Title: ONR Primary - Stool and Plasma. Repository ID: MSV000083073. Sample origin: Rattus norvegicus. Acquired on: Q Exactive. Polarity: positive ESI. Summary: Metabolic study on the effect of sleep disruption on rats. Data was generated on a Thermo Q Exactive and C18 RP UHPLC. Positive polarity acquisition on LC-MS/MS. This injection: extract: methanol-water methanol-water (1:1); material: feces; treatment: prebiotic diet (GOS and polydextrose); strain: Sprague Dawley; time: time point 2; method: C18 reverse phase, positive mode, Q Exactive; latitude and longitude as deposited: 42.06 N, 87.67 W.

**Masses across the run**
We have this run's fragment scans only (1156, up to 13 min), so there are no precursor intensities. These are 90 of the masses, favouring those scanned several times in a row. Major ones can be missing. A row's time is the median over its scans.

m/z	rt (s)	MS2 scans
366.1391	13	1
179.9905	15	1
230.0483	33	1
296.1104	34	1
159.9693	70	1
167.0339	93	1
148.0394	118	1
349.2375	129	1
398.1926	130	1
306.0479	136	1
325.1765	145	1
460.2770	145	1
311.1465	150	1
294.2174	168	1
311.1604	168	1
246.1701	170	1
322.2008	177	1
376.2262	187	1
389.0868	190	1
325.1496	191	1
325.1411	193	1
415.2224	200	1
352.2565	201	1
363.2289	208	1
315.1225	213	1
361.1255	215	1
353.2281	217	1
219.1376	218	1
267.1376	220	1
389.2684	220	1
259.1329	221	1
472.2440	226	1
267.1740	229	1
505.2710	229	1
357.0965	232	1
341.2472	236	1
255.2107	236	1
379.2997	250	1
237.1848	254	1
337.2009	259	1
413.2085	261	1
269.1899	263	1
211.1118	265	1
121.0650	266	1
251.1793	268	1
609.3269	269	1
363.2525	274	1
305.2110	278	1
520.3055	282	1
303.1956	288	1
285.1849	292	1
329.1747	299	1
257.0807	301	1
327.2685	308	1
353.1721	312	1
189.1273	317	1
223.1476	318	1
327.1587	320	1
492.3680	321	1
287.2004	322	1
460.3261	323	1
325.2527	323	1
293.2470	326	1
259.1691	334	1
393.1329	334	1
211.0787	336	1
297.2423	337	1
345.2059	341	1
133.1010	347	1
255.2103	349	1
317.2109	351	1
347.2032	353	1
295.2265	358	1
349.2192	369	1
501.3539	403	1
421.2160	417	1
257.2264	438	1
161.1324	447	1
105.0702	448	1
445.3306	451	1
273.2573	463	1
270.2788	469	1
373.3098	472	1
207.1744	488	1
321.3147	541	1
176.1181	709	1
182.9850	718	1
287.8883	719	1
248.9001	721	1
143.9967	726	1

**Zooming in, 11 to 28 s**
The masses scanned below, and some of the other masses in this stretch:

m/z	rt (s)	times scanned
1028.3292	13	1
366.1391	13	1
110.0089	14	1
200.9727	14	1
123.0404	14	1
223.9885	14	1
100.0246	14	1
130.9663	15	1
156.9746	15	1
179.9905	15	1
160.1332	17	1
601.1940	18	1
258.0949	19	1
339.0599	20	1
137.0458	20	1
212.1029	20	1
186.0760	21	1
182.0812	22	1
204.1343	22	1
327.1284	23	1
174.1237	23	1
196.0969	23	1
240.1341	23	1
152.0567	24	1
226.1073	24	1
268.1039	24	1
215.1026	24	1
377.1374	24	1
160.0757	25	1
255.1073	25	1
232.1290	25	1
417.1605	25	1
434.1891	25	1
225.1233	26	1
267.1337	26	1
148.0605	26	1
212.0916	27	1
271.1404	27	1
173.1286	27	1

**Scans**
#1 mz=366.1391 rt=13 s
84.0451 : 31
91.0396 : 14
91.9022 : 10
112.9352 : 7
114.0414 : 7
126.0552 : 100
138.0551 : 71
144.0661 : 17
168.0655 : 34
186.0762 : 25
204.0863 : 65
Composition C14H24NO10+; not identified further. (p = 1.00).
Peak assignments: m/z 84.0451 C4H6NO+ | m/z 91.0396 C3H7O3+ | m/z 126.0552 C6H8NO2+ | m/z 138.0551 C7H8NO2+ | m/z 144.0661 C6H10NO3+ | m/z 168.0655 C8H10NO3+ (loss of C6H14O7) | m/z 186.0762 C8H12NO4+ (loss of C6H12O6) | m/z 204.0863 C8H14NO5+ (loss of C6H10O5)

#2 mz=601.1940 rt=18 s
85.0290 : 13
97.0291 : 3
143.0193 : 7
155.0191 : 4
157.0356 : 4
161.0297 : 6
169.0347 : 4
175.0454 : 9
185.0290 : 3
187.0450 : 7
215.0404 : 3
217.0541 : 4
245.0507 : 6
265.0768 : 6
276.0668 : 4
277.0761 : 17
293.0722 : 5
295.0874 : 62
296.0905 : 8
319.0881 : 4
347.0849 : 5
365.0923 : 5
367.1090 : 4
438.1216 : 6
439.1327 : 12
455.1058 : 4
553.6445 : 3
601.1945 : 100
By mass alone: 97.0291 C5H5O2+, 85.0290 C4H5O2+.

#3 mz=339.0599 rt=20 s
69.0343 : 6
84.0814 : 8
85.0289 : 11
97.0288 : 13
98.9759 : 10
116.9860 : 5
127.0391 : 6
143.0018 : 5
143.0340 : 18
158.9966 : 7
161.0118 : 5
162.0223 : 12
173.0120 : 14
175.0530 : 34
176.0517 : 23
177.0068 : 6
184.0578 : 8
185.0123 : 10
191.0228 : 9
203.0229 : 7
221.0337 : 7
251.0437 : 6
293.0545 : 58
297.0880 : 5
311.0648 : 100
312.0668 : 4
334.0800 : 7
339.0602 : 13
Reads as metal adduct ion. A better scan would help confirm this. (p = 0.71)

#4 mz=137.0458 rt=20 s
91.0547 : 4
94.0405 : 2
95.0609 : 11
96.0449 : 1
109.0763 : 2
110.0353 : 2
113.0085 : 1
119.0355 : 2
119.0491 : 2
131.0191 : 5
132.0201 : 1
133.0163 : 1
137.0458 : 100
C5H5N4O+; most likely C5H4N4O as [M+H]+. No structure assigned.

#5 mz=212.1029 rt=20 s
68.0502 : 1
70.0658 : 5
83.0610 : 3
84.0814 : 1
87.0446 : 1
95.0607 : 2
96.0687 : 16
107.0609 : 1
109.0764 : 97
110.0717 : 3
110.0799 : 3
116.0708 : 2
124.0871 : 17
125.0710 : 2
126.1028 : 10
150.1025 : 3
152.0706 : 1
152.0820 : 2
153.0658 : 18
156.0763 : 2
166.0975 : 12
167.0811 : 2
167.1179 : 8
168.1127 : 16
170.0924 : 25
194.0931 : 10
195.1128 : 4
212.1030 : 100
[M+H]+ of C9H13N3O3. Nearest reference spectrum N-Acetyl-3-methylhistidine, CC(=O)NC(Cc1cncn1C)C(=O)O; the fit is partial, so an isomer is as likely.
Peak assignments: m/z 83.0610 C4H7N2+ (loss of C5H7NO3) | m/z 87.0446 C4H7O2+ (loss of C5H7N3O) | m/z 95.0607 C5H7N2+ (loss of C4H7NO3) | m/z 109.0764 C6H9N2+ (loss of C3H5NO3) | m/z 124.0871 C6H10N3+ (loss of C3H4O3) | m/z 125.0710 C6H9N2O+ (loss of C3H5NO2) | m/z 126.1028 C6H12N3+ (loss of C3H2O3) | m/z 150.1025 C8H12N3+ (loss of CH2O3) | m/z 152.0706 C8H10NO2+ (loss of CH4N2O) | m/z 152.0820 C7H10N3O+ (loss of C2H4O2) | m/z 153.0658 C7H9N2O2+ (loss of C2H5NO) | m/z 166.0975 C8H12N3O+ (loss of CH2O2) | m/z 168.1127 C8H14N3O+ (loss of CO2) | m/z 170.0924 C7H12N3O2+ (loss of C2H2O) | m/z 194.0931 C9H12N3O2+ (loss of H2O) | m/z 212.1030 C9H14N3O3+ (precursor)

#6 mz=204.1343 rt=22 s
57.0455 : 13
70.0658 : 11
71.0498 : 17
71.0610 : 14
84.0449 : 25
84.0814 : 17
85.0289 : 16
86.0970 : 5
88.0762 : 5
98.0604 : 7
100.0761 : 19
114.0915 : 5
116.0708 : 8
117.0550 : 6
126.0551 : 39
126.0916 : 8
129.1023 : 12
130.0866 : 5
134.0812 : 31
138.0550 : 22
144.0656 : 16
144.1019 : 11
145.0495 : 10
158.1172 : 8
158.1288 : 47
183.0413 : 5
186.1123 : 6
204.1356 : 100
C8H18N3O3+; most likely C8H17N3O3 as [M+H]+. No structure assigned. (p = 0.88).
Structure candidates for C8H17N3O3 [M+H]+, most likely first: CN=C(NC)NCCCC(O)C(=O)O (in silico) 0.15 | something else 0.85
Peak assignments: m/z 57.0455 C2H5N2+ (loss of C6H13NO3) | m/z 70.0658 C4H8N+ (loss of C4H10N2O3) | m/z 71.0498 C4H7O+ (loss of C4H11N3O2) | m/z 71.0610 C3H7N2+ (loss of C5H11NO3) | m/z 84.0449 C4H6NO+ (loss of C4H12N2O2) | m/z 84.0814 C5H10N+ (loss of C3H8N2O3) | m/z 85.0289 C4H5O2+ (loss of C4H13N3O) | m/z 86.0970 C5H12N+ (loss of C3H6N2O3) | m/z 88.0762 C4H10NO+ (loss of C4H8N2O2) | m/z 98.0604 C5H8NO+ (loss of C3H10N2O2) | m/z 100.0761 C5H10NO+ (loss of C3H8N2O2) | m/z 114.0915 C6H12NO+ (loss of C2H6N2O2) | m/z 116.0708 C5H10NO2+ (loss of C3H8N2O) | m/z 117.0550 C5H9O3+ (loss of C3H9N3) | m/z 126.0551 C6H8NO2+ | m/z 126.0916 C7H12NO+ (loss of CH6N2O2) | m/z 129.1023 C6H13N2O+ (loss of C2H5NO2) | m/z 130.0866 C6H12NO2+ (loss of C2H6N2O) | m/z 134.0812 C5H12NO3+ (loss of C3H6N2) | m/z 144.0656 C6H10NO3+ (loss of C2H8N2) | m/z 144.1019 C7H14NO2+ (loss of CH4N2O) | m/z 158.1288 C7H16N3O+ (loss of CH2O2) | m/z 204.1356 C8H18N3O3+ (precursor)

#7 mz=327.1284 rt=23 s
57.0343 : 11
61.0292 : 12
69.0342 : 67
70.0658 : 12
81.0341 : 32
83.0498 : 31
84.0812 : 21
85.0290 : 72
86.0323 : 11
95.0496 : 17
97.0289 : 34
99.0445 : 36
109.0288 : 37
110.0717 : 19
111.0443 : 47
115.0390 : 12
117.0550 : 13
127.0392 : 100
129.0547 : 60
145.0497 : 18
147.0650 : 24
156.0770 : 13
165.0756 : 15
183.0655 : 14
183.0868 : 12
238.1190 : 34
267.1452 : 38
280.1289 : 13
Neutral losses: C6H10O5 to 165.0756, C6H12O6 to 147.0650. By mass alone: 156.0770 C6H10N3O2+, 145.0497 C6H9O4+, 129.0547 C6H9O3+, 127.0392 C6H7O3+, 117.0550 C5H9O3+, 115.0390 C5H7O3+, 111.0443 C6H7O2+, 110.0717 C5H8N3+, 109.0288 C6H5O2+, 99.0445 C5H7O2+, 97.0289 C5H5O2+, 95.0496 C6H7O+, 85.0290 C4H5O2+, 84.0812 C5H10N+, 83.0498 C5H7O+, 81.0341 C5H5O+, 69.0342 C4H5O+. Often a marker: 110.0717 (histidine immonium), 84.0812 (lysine or pipecolate immonium); isomers are possible.

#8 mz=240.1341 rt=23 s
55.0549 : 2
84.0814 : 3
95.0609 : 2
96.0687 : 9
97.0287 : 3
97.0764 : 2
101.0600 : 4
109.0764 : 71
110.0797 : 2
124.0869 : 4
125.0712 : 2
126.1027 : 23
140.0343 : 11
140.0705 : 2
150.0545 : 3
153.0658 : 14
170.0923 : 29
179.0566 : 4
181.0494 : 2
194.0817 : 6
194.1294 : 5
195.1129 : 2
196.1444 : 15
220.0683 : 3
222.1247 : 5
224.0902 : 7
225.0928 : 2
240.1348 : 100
C11H18N3O3+; most likely C11H17N3O3 as [M+H]+. No structure assigned. (p = 0.99).
Structure candidates for C11H17N3O3 [M+H]+, most likely first: CCCC(=O)NC(Cc1cncn1C)C(=O)O (in silico) 0.21 | something else 0.79
Peak assignments: m/z 97.0287 C5H5O2+ (loss of C6H13N3O) | m/z 101.0600 C5H9O2+ (loss of C6H9N3O) | m/z 109.0764 C6H9N2+ (loss of C5H9NO3) | m/z 124.0869 C6H10N3+ (loss of C5H8O3) | m/z 126.1027 C6H12N3+ (loss of C5H6O3) | m/z 140.0343 C6H6NO3+ (loss of C5H12N2) | m/z 153.0658 C7H9N2O2+ (loss of C4H9NO) | m/z 170.0923 C7H12N3O2+ (loss of C4H6O) | m/z 194.0817 C10H12NO3+ (loss of CH6N2) | m/z 194.1294 C10H16N3O+ (loss of CH2O2) | m/z 196.1444 C10H18N3O+ (loss of CO2) | m/z 222.1247 C11H16N3O2+ (loss of H2O) | m/z 240.1348 C11H18N3O3+ (precursor)

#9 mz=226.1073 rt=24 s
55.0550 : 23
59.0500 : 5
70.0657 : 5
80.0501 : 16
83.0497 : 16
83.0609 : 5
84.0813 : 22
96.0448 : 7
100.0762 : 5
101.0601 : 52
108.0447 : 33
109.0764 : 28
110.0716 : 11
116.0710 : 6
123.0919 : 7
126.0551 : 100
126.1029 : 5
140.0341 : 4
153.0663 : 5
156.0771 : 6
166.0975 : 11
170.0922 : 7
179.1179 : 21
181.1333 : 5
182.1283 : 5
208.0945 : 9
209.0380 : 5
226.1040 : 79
Neutral losses: C6H10O4 to 80.0501. Formula candidates: C11H16NO4+, score 0.91. Top candidate: [M+H]+ of C11H15NO4. Assuming C11H16NO4+: assigned product ions: 140.0341 C6H6NO3+, 126.0551 C6H8NO2+, 116.0710 C5H10NO2+, 108.0447 C6H6NO+, 101.0601 C5H9O2+, 100.0762 C5H10NO+, 96.0448 C5H6NO+, 84.0813 C5H10N+, 83.0497 C5H7O+, 80.0501 C5H6N+, 70.0657 C4H8N+, 59.0500 C3H7O+, 55.0550 C4H7+.

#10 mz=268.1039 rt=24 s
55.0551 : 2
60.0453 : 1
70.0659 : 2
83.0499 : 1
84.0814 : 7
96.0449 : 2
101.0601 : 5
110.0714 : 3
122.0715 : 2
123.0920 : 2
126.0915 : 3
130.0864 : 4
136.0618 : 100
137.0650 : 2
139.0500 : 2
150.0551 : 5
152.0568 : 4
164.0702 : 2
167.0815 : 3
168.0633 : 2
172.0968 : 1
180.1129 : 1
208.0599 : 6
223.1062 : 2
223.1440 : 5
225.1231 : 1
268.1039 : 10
[M+H]+ of C10H13N5O4, probably Adenosine, Nc1ncnc2c1ncn2C1OC(CO)C(O)C1O. (p = 0.71). Likely class: Purine nucleosides.
Structure candidates for C10H13N5O4 [M+H]+, most likely first: Adenosine, Nc1ncnc2c1ncn2C1OC(CO)C(O)C1O 0.71 | something else 0.29
Peak assignments: m/z 84.0814 C5H10N+ (loss of C5H4N4O4) | m/z 101.0601 C5H9O2+ (loss of C5H5N5O2) | m/z 130.0864 C6H12NO2+ (loss of C4H2N4O2) | m/z 136.0618 C5H6N5+ protonated adenine | m/z 150.0551 C8H8NO2+ (loss of C2H6N4O2) | m/z 268.1039 C10H14N5O4+ (precursor)

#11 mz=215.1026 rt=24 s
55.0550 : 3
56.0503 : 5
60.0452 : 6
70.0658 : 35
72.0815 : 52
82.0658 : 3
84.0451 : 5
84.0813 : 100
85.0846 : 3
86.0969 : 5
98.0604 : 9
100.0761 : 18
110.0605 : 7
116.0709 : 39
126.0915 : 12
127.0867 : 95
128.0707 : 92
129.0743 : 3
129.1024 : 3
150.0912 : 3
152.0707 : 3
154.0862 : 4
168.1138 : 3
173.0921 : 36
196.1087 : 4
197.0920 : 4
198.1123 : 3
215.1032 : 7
Composition C9H15N2O4+; not identified further. (p = 0.99).
Peak assignments: m/z 56.0503 C3H6N+ (loss of C6H9NO4) | m/z 60.0452 C2H6NO+ (loss of C7H9NO3) | m/z 70.0658 C4H8N+ (loss of C5H7NO4) | m/z 72.0815 C4H10N+ (loss of C5H5NO4) | m/z 84.0451 C4H6NO+ (loss of C5H9NO3) | m/z 84.0813 C5H10N+ (loss of C4H5NO4) | m/z 86.0969 C5H12N+ (loss of C4H3NO4) | m/z 98.0604 C5H8NO+ (loss of C4H7NO3) | m/z 100.0761 C5H10NO+ (loss of C4H5NO3) | m/z 110.0605 C6H8NO+ (loss of C3H7NO3) | m/z 116.0709 C5H10NO2+ (loss of C4H5NO2) | m/z 126.0915 C7H12NO+ (loss of C2H3NO3) | m/z 127.0867 C6H11N2O+ (loss of C3H4O3) | m/z 128.0707 C6H10NO2+ (loss of C3H5NO2) | m/z 154.0862 C8H12NO2+ (loss of CH3NO2) | m/z 173.0921 C7H13N2O3+ (loss of C2H2O) | m/z 197.0920 C9H13N2O3+ (loss of H2O) | m/z 215.1032 C9H15N2O4+ (precursor)

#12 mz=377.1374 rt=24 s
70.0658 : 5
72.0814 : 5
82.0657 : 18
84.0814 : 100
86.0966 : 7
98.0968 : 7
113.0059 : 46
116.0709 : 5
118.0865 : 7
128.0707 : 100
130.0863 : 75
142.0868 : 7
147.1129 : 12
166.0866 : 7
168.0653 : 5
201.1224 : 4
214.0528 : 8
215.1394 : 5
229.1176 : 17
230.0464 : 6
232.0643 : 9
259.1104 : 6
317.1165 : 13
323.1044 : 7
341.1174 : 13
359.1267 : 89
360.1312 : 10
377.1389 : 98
Neutral losses: H2O to 359.1267, 2 H2O to 341.1174, C2H4O2 to 317.1165. Formula candidates: C15H25N2O7S+, score 0.79; C18H22ClN4O3+, score 0.19. Top candidate: [M+H]+ of C15H24N2O7S. Assuming C15H25N2O7S+: fragments: 359.1267 C15H23N2O6S+, 341.1174 C15H21N2O5S+, 317.1165 C13H21N2O5S+, 232.0643 C9H14NO4S+, 215.1394 C10H19N2O3+, 214.0528 C9H12NO3S+, 168.0653 C8H10NO3+, 166.0866 C9H12NO2+, 147.1129 C6H15N2O2+, 142.0868 C7H12NO2+, 130.0863 C6H12NO2+, 128.0707 C6H10NO2+, 118.0865 C5H12NO2+, 116.0709 C5H10NO2+, 113.0059 C5H5OS+, 98.0968 C6H12N+, 86.0966 C5H12N+, 84.0814 C5H10N+, 82.0657 C5H8N+, 72.0814 C4H10N+, 70.0658 C4H8N+.

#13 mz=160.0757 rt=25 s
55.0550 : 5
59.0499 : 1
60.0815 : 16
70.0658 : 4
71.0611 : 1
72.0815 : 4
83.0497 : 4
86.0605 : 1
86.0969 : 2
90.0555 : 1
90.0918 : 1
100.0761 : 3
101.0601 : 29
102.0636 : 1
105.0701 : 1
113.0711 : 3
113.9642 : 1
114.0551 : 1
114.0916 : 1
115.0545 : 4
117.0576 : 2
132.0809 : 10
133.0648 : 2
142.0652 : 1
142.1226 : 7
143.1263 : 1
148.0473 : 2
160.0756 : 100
C10H10NO+; most likely C10H9NO as [M+H]+. No structure assigned.

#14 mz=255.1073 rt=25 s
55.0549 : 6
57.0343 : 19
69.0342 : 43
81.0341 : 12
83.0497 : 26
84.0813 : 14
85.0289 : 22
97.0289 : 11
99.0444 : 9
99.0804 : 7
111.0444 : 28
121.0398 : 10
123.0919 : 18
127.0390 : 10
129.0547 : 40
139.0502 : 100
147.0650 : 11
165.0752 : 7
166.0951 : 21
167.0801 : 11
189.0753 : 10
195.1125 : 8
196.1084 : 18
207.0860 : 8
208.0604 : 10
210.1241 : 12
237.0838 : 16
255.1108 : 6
By mass alone: 139.0502 C6H7N2O2+, 123.0919 C7H11N2+, 111.0444 C6H7O2+, 99.0444 C5H7O2+, 97.0289 C5H5O2+, 85.0289 C4H5O2+, 83.0497 C5H7O+, 81.0341 C5H5O+, 69.0342 C4H5O+, 55.0549 C4H7+.

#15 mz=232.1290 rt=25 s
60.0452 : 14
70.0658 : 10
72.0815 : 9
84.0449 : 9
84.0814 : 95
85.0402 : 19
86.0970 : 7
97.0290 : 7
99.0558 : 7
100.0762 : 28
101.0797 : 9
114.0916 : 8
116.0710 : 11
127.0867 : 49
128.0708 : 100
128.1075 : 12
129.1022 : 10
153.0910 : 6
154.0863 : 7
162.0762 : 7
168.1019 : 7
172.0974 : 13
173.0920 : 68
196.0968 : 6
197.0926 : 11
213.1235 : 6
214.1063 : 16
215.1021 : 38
C9H18N3O4+; most likely C9H17N3O4 as [M+H]+. No structure assigned. (p = 0.83).
Structure candidates for C9H17N3O4 [M+H]+, most likely first: N-acetylhomocitrulline, CC(=O)NC(CCCCNC(N)=O)C(=O)O 0.44 | CC(=O)NC(=O)NCCCCC(N)C(=O)O (in silico) 0.03 | something else 0.53
Peak assignments: m/z 60.0452 C2H6NO+ (loss of C7H12N2O3) | m/z 70.0658 C4H8N+ (loss of C5H10N2O4) | m/z 72.0815 C4H10N+ (loss of C5H8N2O4) | m/z 84.0449 C4H6NO+ (loss of C5H12N2O3) | m/z 84.0814 C5H10N+ (loss of C4H8N2O4) | m/z 85.0402 C3H5N2O+ (loss of C6H13NO3) | m/z 86.0970 C5H12N+ (loss of C4H6N2O4) | m/z 97.0290 C5H5O2+ (loss of C4H13N3O2) | m/z 99.0558 C4H7N2O+ (loss of C5H11NO3) | m/z 100.0762 C5H10NO+ (loss of C4H8N2O3) | m/z 114.0916 C6H12NO+ (loss of C3H6N2O3) | m/z 116.0710 C5H10NO2+ (loss of C4H8N2O2) | m/z 127.0867 C6H11N2O+ (loss of C3H7NO3) | m/z 128.0708 C6H10NO2+ (loss of C3H8N2O2) | m/z 128.1075 C7H14NO+ (loss of C2H4N2O3) | m/z 129.1022 C6H13N2O+ (loss of C3H5NO3) | m/z 154.0863 C8H12NO2+ (loss of CH6N2O2) | m/z 162.0762 C6H12NO4+ (loss of C3H6N2) | m/z 172.0974 C8H14NO3+ (loss of CH4N2O) | m/z 173.0920 C7H13N2O3+ (loss of C2H5NO) | m/z 197.0926 C9H13N2O3+ (loss of H2O + NH3) | m/z 215.1021 C9H15N2O4+ (loss of NH3)

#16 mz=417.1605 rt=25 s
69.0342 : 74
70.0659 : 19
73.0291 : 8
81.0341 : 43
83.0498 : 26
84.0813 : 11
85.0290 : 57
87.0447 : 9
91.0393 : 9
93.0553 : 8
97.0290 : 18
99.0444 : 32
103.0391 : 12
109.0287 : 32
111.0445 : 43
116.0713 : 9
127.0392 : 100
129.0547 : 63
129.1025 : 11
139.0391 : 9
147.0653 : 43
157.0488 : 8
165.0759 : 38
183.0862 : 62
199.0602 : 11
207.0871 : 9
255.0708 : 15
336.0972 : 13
By mass alone: 147.0653 C6H11O4+, 139.0391 C7H7O3+, 129.1025 C6H13N2O+, 129.0547 C6H9O3+, 127.0392 C6H7O3+, 116.0713 C5H10NO2+, 111.0445 C6H7O2+, 109.0287 C6H5O2+, 103.0391 C4H7O3+, 99.0444 C5H7O2+, 97.0290 C5H5O2+, 93.0553 C3H9O3+, 91.0393 C3H7O3+, 87.0447 C4H7O2+, 85.0290 C4H5O2+, 84.0813 C5H10N+, 83.0498 C5H7O+, 81.0341 C5H5O+, 73.0291 C3H5O2+.

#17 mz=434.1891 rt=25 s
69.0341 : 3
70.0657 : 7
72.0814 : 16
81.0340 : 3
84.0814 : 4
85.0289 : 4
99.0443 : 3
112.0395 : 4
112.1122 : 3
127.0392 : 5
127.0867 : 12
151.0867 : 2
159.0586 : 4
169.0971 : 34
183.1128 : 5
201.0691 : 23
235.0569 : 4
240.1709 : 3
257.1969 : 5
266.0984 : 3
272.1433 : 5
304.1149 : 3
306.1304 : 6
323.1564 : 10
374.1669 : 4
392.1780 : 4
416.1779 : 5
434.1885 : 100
C17H32N5O4S2+; most likely C17H31N5O4S2 as [M+H]+. No structure assigned. (p = 0.85).
Peak assignments: m/z 69.0341 C4H5O+ | m/z 70.0657 C4H8N+ | m/z 72.0814 C4H10N+ | m/z 81.0340 C5H5O+ | m/z 84.0814 C5H10N+ | m/z 85.0289 C4H5O2+ | m/z 99.0443 C5H7O2+ | m/z 112.0395 C5H6NO2+ | m/z 112.1122 C7H14N+ | m/z 127.0392 C6H7O3+ | m/z 127.0867 C6H11N2O+ | m/z 151.0867 C8H11N2O+ | m/z 159.0586 C6H11N2OS+ | m/z 169.0971 C8H13N2O2+ | m/z 183.1128 C9H15N2O2+ | m/z 201.0691 C8H13N2O2S+ | m/z 235.0569 C8H15N2O2S2+ (loss of C9H17N3O2) | m/z 240.1709 C12H22N3O2+ (loss of C5H10N2O2S2) | m/z 257.1969 C12H25N4O2+ (loss of C5H7NO2S2) | m/z 272.1433 C12H22N3O2S+ (loss of C5H10N2O2S) | m/z 304.1149 C12H22N3O2S2+ (loss of C5H10N2O2) | m/z 306.1304 C12H24N3O2S2+ (loss of C5H8N2O2) | m/z 392.1780 C15H30N5O3S2+ (loss of C2H2O) | m/z 416.1779 C17H30N5O3S2+ (loss of H2O) | m/z 434.1885 C17H32N5O4S2+ (precursor)

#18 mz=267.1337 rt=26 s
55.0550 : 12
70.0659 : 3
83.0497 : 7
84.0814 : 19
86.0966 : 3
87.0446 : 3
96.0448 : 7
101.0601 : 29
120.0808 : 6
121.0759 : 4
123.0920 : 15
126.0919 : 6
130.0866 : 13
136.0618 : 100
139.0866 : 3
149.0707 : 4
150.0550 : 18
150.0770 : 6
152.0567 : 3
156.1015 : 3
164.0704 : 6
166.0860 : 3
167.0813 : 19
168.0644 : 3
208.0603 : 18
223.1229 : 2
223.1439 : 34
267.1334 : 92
Best ion formula, uncertain: C13H19N2O4+. A better scan would help confirm this. (p = 0.81).
Peak assignments: m/z 55.0550 C4H7+ | m/z 83.0497 C5H7O+ (loss of C8H12N2O3) | m/z 84.0814 C5H10N+ (loss of C8H9NO4) | m/z 96.0448 C5H6NO+ (loss of C8H13NO3) | m/z 101.0601 C5H9O2+ (loss of C8H10N2O2) | m/z 120.0808 C8H10N+ (loss of C5H9NO4) | m/z 121.0759 C7H9N2+ (loss of C6H10O4) | m/z 123.0920 C7H11N2+ (loss of C6H8O4) | m/z 126.0919 C7H12NO+ (loss of C6H7NO3) | m/z 130.0866 C6H12NO2+ (loss of C7H7NO2) | m/z 150.0550 C8H8NO2+ (loss of C5H11NO2) | m/z 150.0770 C5H12NO4+ (loss of C8H7N) | m/z 164.0704 C9H10NO2+ (loss of C4H9NO2) | m/z 167.0813 C8H11N2O2+ (loss of C5H8O2) | m/z 208.0603 C10H10NO4+ (loss of C3H9N) | m/z 223.1439 C12H19N2O2+ (loss of CO2) | m/z 267.1334 C13H19N2O4+ (precursor)

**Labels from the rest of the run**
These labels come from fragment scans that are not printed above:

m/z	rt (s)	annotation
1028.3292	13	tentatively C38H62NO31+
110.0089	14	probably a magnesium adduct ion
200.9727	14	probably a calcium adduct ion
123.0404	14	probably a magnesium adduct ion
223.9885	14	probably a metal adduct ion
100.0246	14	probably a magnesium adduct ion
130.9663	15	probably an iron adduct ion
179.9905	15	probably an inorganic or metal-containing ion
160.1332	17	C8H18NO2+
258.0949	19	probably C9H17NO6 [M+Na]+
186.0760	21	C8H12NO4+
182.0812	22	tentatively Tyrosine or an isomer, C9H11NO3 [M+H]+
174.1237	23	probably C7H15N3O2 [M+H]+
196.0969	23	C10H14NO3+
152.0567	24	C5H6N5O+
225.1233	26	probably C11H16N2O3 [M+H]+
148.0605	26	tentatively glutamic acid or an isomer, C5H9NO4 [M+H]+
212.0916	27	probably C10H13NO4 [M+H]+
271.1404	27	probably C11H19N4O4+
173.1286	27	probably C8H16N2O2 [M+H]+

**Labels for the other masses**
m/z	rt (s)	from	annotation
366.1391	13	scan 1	C14H24NO10+
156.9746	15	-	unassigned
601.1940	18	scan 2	unassigned
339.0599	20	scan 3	probably a metal adduct ion
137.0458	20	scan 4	probably C5H4N4O [M+H]+
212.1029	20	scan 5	tentatively N-Acetyl-3-methylhistidine or an isomer, C9H13N3O3 [M+H]+
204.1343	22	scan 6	probably C8H17N3O3 [M+H]+
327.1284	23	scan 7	unassigned
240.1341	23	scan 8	probably C11H17N3O3 [M+H]+
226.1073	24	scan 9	unassigned
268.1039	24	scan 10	likely Adenosine, C10H13N5O4 [M+H]+
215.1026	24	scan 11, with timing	probably [M+H-NH3]+ of the molecule that gives 232.1290 (C9H17N3O4)
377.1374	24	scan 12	unassigned
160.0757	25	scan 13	probably C10H9NO [M+H]+
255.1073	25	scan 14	unassigned
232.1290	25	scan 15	probably C9H17N3O4 [M+H]+
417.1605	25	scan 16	unassigned
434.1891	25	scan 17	probably C17H31N5O4S2 [M+H]+
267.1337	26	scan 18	tentatively C13H19N2O4+

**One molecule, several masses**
- At 25 s, 2 masses probably come from one molecule, C9H17N3O4: 232.1290 [M+H]+ and 215.1026 [M+H-NH3]+.